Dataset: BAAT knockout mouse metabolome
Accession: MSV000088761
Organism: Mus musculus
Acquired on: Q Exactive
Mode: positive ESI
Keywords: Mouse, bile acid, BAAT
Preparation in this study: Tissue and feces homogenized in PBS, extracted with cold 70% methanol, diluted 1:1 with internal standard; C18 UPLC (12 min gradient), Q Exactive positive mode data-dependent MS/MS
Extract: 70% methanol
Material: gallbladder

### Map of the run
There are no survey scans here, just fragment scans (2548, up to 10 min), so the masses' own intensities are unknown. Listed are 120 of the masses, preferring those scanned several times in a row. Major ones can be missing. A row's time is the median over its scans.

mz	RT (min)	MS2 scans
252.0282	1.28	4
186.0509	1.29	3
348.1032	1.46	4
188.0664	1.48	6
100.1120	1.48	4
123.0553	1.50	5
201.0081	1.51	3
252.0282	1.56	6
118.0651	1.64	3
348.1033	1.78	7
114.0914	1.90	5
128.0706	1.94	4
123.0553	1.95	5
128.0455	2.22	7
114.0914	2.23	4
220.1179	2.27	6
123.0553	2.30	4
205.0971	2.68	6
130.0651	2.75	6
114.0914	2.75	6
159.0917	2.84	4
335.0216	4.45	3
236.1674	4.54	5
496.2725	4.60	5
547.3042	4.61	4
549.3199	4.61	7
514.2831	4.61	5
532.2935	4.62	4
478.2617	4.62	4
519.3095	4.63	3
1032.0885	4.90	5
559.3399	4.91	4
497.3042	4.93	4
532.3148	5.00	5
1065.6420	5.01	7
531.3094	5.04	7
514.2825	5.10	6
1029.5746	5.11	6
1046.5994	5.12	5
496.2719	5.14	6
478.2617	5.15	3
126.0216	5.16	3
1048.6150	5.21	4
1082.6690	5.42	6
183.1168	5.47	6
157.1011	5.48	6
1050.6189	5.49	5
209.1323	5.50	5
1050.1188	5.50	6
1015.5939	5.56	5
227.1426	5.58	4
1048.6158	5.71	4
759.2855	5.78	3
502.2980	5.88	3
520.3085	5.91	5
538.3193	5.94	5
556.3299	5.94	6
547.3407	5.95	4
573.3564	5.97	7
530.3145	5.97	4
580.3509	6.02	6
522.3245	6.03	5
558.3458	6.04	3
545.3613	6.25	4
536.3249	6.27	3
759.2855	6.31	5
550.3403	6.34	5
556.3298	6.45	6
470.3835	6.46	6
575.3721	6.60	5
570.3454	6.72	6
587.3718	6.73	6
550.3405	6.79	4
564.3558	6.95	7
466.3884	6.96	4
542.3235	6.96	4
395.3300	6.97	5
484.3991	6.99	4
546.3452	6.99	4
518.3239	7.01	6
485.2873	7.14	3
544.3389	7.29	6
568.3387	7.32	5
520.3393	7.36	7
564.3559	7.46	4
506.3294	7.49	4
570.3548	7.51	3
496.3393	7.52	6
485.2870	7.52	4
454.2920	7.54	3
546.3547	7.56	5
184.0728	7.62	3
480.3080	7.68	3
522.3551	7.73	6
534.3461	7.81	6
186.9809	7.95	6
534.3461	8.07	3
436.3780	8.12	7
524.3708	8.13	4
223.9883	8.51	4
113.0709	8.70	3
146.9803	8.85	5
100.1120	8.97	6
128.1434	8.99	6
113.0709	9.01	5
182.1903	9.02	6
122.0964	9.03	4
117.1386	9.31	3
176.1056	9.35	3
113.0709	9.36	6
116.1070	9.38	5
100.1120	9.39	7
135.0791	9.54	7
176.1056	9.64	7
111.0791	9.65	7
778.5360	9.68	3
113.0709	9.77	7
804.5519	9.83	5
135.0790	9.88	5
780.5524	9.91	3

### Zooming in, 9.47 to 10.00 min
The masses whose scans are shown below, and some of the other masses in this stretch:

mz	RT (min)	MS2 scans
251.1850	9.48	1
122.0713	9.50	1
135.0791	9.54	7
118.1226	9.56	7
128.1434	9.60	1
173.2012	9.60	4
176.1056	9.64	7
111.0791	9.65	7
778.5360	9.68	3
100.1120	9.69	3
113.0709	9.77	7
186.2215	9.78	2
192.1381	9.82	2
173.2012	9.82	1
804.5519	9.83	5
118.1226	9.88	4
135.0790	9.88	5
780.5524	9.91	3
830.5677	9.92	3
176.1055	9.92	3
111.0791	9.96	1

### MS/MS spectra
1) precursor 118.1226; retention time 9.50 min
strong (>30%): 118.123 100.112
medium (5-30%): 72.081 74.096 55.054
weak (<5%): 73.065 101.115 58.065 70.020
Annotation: Likely formula C6H15NO ([M+H]+, ion C6H16NO+).
Peaks:
55.054 C4H7+
58.065 C3H8N+ loss of C3H8O
72.081 C4H10N+ loss of C2H6O
73.065 C4H9O+ loss of C2H7N
74.096 C4H12N+ loss of C2H4O
100.112 C6H14N+ loss of H2O
118.123 C6H16NO+ (precursor)
Possible structures for C6H15NO [M+H]+ (probability):
0.38 N,N-Diethylethanolamine, CCN(CC)CCO
0.07 3-(ethylamino)butan-2-ol, CCNC(C)C(C)O
0.55 not listed

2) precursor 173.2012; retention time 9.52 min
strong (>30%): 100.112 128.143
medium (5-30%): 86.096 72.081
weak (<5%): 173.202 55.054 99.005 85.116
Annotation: Likely formula C10H24N2 ([M+H]+, ion C10H25N2+).
Peaks:
72.081 C4H10N+
86.096 C5H12N+ loss of C5H13N
100.112 C6H14N+ loss of C4H11N
128.143 C8H18N+ loss of C2H7N
173.202 C10H25N2+ (precursor)
Possible structures for C10H24N2 [M+H]+ (probability):
0.13 1-N,1-N,3-N-triethylbutane-1,3-diamine, CCNC(C)CCN(CC)CC
0.87 not listed

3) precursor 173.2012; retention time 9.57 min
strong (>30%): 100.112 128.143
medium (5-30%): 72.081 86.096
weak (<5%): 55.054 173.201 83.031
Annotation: Likely formula C10H24N2 ([M+H]+, ion C10H25N2+).
Peaks:
55.054 C4H7+
72.081 C4H10N+
86.096 C5H12N+ loss of C5H13N
100.112 C6H14N+ loss of C4H11N
128.143 C8H18N+ loss of C2H7N
173.201 C10H25N2+ (precursor)
Possible structures for C10H24N2 [M+H]+ (probability):
0.13 1-N,1-N,3-N-triethylbutane-1,3-diamine, CCNC(C)CCN(CC)CC
0.87 not listed

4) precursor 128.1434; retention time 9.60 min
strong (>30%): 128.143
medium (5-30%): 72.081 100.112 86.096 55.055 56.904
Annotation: Likely formula C8H17N ([M+H]+, ion C8H18N+). Likely class: Organonitrogen compounds.
Peaks:
55.055 C4H7+ loss of C4H11N
72.081 C4H10N+ loss of C4H8
86.096 C5H12N+ loss of C3H6
100.112 C6H14N+ loss of C2H4
128.143 C8H18N+ (precursor)

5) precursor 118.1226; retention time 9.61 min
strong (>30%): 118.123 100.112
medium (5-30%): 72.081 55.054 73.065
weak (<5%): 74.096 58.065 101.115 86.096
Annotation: Likely formula C6H15NO ([M+H]+, ion C6H16NO+).
Peaks:
55.054 C4H7+
58.065 C3H8N+ loss of C3H8O
72.081 C4H10N+ loss of C2H6O
73.065 C4H9O+ loss of C2H7N
74.096 C4H12N+ loss of C2H4O
100.112 C6H14N+ loss of H2O
118.123 C6H16NO+ (precursor)
Possible structures for C6H15NO [M+H]+ (probability):
0.38 N,N-Diethylethanolamine, CCN(CC)CCO
0.07 3-(ethylamino)butan-2-ol, CCNC(C)C(C)O
0.55 not listed

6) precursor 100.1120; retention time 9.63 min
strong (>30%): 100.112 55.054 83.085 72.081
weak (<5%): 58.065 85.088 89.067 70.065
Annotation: The ion is C6H14N+.
Peaks:
55.054 C4H7+ loss of C2H7N
58.065 C3H8N+ loss of C3H6
72.081 C4H10N+ loss of C2H4
83.085 C6H11+ loss of NH3
100.112 C6H14N+ (precursor)

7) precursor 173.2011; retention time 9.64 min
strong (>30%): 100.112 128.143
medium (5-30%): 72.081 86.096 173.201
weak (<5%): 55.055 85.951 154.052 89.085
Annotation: Likely formula C10H24N2 ([M+H]+, ion C10H25N2+). Likely class: Organonitrogen compounds.
Peaks:
72.081 C4H10N+
86.096 C5H12N+ loss of C5H13N
100.112 C6H14N+ loss of C4H11N
128.143 C8H18N+ loss of C2H7N
173.201 C10H25N2+ (precursor)
Possible structures for C10H24N2 [M+H]+ (probability):
0.13 1-N,1-N,3-N-triethylbutane-1,3-diamine, CCNC(C)CCN(CC)CC
0.87 not listed

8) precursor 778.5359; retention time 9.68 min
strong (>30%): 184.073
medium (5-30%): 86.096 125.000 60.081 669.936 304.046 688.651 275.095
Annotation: Fragments are those of a phosphatidylcholine. Mass fits PC 36:6, C44H76NO8P, as [M+H]+.
Peaks:
60.081 C3H10N+
86.096 C5H12N+
125.000 C2H6O4P+
184.073 C5H15NO4P+

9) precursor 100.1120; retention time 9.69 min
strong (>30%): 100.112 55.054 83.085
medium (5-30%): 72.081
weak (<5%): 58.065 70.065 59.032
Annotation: The ion is C6H14N+. Likely class: Organonitrogen compounds.
Peaks:
55.054 C4H7+ loss of C2H7N
58.065 C3H8N+ loss of C3H6
72.081 C4H10N+ loss of C2H4
83.085 C6H11+ loss of NH3
100.112 C6H14N+ (precursor)

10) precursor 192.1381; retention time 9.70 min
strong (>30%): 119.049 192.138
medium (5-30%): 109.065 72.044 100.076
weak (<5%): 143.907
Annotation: The ion is C12H18NO+.
Peaks:
72.044 C3H6NO+
100.076 C5H10NO+ loss of C7H8
109.065 C7H9O+ loss of C5H9N
119.049 C8H7O+ loss of C4H11N
192.138 C12H18NO+ (precursor)

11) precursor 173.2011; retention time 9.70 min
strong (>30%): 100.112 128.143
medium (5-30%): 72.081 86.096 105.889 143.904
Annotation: Likely formula C10H24N2 ([M+H]+, ion C10H25N2+).
Peaks:
72.081 C4H10N+
86.096 C5H12N+ loss of C5H13N
100.112 C6H14N+ loss of C4H11N
128.143 C8H18N+ loss of C2H7N
Possible structures for C10H24N2 [M+H]+ (probability):
0.13 1-N,1-N,3-N-triethylbutane-1,3-diamine, CCNC(C)CCN(CC)CC
0.87 not listed

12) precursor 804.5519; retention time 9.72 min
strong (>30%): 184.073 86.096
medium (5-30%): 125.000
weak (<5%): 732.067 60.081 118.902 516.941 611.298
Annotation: PC 38:7, C46H78NO8P, [M+H]+; phosphatidylcholine by its class-specific fragments. Only the total of carbons and double bonds is known.
Peaks:
86.096 C5H12N+
125.000 C2H6O4P+
184.073 C5H15NO4P+

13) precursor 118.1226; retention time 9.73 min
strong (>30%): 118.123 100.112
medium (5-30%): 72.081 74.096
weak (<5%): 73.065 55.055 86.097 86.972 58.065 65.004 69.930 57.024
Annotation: N,N-Diethylethanolamine, CCN(CC)CCO; C6H15NO, [M+H]+. No standard was run.
Peaks:
55.055 C4H7+
72.081 C4H10N+ loss of C2H6O
73.065 C4H9O+ loss of C2H7N
74.096 C4H12N+ loss of C2H4O
86.097 C5H12N+ loss of CH4O
100.112 C6H14N+ loss of H2O
118.123 C6H16NO+ (precursor)
Possible structures for C6H15NO [M+H]+ (probability):
0.95 N,N-Diethylethanolamine, CCN(CC)CCO
0.05 not listed

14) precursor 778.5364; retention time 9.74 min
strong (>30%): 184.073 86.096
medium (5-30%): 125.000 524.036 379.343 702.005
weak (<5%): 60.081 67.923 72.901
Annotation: Level 3: PC 36:6 | C44H76NO8P | [M+H]+. Sum composition; the individual chains are not resolved.
Peaks:
60.081 C3H10N+
86.096 C5H12N+
125.000 C2H6O4P+
184.073 C5H15NO4P+

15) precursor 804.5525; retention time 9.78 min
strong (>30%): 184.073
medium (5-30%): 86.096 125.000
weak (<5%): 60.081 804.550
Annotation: Fragments are those of a phosphatidylcholine. Mass fits PC 38:7, C46H78NO8P, as [M+H]+.
Peaks:
60.081 C3H10N+
86.096 C5H12N+
125.000 C2H6O4P+
184.073 C5H15NO4P+
804.550 C46H79NO8P+ (precursor)

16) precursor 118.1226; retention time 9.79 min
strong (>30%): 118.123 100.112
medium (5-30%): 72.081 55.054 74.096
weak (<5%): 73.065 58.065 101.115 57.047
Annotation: Likely formula C6H15NO ([M+H]+, ion C6H16NO+).
Peaks:
55.054 C4H7+
58.065 C3H8N+ loss of C3H8O
72.081 C4H10N+ loss of C2H6O
73.065 C4H9O+ loss of C2H7N
74.096 C4H12N+ loss of C2H4O
100.112 C6H14N+ loss of H2O
118.123 C6H16NO+ (precursor)
Possible structures for C6H15NO [M+H]+ (probability):
0.38 N,N-Diethylethanolamine, CCN(CC)CCO
0.07 3-(ethylamino)butan-2-ol, CCNC(C)C(C)O
0.55 not listed

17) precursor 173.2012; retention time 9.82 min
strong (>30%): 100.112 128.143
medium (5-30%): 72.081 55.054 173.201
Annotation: Likely formula C10H24N2 ([M+H]+, ion C10H25N2+).
Peaks:
55.054 C4H7+
72.081 C4H10N+
100.112 C6H14N+ loss of C4H11N
128.143 C8H18N+ loss of C2H7N
173.201 C10H25N2+ (precursor)

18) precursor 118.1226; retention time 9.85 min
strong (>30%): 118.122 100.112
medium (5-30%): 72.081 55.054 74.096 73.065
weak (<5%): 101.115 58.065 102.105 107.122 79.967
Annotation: Likely formula C6H15NO ([M+H]+, ion C6H16NO+).
Peaks:
55.054 C4H7+
58.065 C3H8N+ loss of C3H8O
72.081 C4H10N+ loss of C2H6O
73.065 C4H9O+ loss of C2H7N
74.096 C4H12N+ loss of C2H4O
100.112 C6H14N+ loss of H2O
118.122 C6H16NO+ (precursor)
Possible structures for C6H15NO [M+H]+ (probability):
0.37 N,N-Diethylethanolamine, CCN(CC)CCO
0.07 3-(ethylamino)butan-2-ol, CCNC(C)C(C)O
0.56 not listed

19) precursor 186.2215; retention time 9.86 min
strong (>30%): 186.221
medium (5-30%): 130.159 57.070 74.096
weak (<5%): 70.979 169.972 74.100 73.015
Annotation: The ion is C12H28N+.
Peaks:
57.070 C4H9+
74.096 C4H12N+
130.159 C8H20N+ loss of C4H8
186.221 C12H28N+ (precursor)

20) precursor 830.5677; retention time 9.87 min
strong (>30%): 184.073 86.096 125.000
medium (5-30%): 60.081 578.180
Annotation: [M+H]+ of PC 40:8, C48H80NO8P (rule-based lipid annotation).
Peaks:
60.081 C3H10N+
86.096 C5H12N+
125.000 C2H6O4P+
184.073 C5H15NO4P+

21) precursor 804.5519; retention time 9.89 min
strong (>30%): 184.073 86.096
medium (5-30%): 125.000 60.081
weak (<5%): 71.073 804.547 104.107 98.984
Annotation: Level 3: PC 38:7 | C46H78NO8P | [M+H]+.
Peaks:
60.081 C3H10N+
86.096 C5H12N+
125.000 C2H6O4P+
184.073 C5H15NO4P+
804.547 C46H79NO8P+ (precursor)

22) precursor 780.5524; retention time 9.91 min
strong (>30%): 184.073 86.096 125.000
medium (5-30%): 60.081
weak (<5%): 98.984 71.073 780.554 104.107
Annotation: phosphatidylcholine; PC 36:5; C44H78NO8P; [M+H]+.
Peaks:
60.081 C3H10N+
86.096 C5H12N+
98.984 H4O4P+
125.000 C2H6O4P+
184.073 C5H15NO4P+
780.554 C44H79NO8P+ (precursor)

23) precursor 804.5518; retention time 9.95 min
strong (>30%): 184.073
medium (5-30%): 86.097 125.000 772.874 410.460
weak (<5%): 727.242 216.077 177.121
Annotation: PC 38:7, C46H78NO8P, [M+H]+; phosphatidylcholine by its class-specific fragments. Sum composition; the individual chains are not resolved.
Peaks:
86.097 C5H12N+
125.000 C2H6O4P+
184.073 C5H15NO4P+

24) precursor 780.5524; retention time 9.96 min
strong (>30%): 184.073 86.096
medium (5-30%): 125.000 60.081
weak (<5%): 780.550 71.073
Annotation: Lipid: PC 36:5 (C44H78NO8P, [M+H]+).
Peaks:
60.081 C3H10N+
86.096 C5H12N+
125.000 C2H6O4P+
184.073 C5H15NO4P+
780.550 C44H79NO8P+ (precursor)

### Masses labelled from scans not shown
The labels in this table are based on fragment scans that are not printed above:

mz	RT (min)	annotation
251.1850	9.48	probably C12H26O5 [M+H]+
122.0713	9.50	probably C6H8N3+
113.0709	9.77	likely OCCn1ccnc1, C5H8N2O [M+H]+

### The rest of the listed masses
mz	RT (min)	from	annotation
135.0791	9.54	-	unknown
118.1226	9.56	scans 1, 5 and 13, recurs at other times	N,N-Diethylethanolamine, C6H15NO [M+H]+, usually a lab contaminant (perhaps background, or a peak's tail)
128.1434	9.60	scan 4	probably C8H17N [M+H]+
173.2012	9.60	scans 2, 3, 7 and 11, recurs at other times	probably C10H24N2 [M+H]+ (perhaps background, or a peak's tail)
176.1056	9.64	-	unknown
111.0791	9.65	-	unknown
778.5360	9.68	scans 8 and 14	PC 36:6, C44H76NO8P [M+H]+
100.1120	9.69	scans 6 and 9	C6H14N+
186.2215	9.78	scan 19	C12H28N+
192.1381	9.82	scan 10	C12H18NO+
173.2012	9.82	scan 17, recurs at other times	probably C10H24N2 [M+H]+ (perhaps background, or a peak's tail)
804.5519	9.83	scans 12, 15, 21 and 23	PC 38:7, C46H78NO8P [M+H]+
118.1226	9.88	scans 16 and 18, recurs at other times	probably C6H15NO [M+H]+ (perhaps background, or a peak's tail)
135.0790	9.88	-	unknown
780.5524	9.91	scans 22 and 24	PC 36:5, C44H78NO8P [M+H]+
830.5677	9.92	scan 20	PC 40:8, C48H80NO8P [M+H]+
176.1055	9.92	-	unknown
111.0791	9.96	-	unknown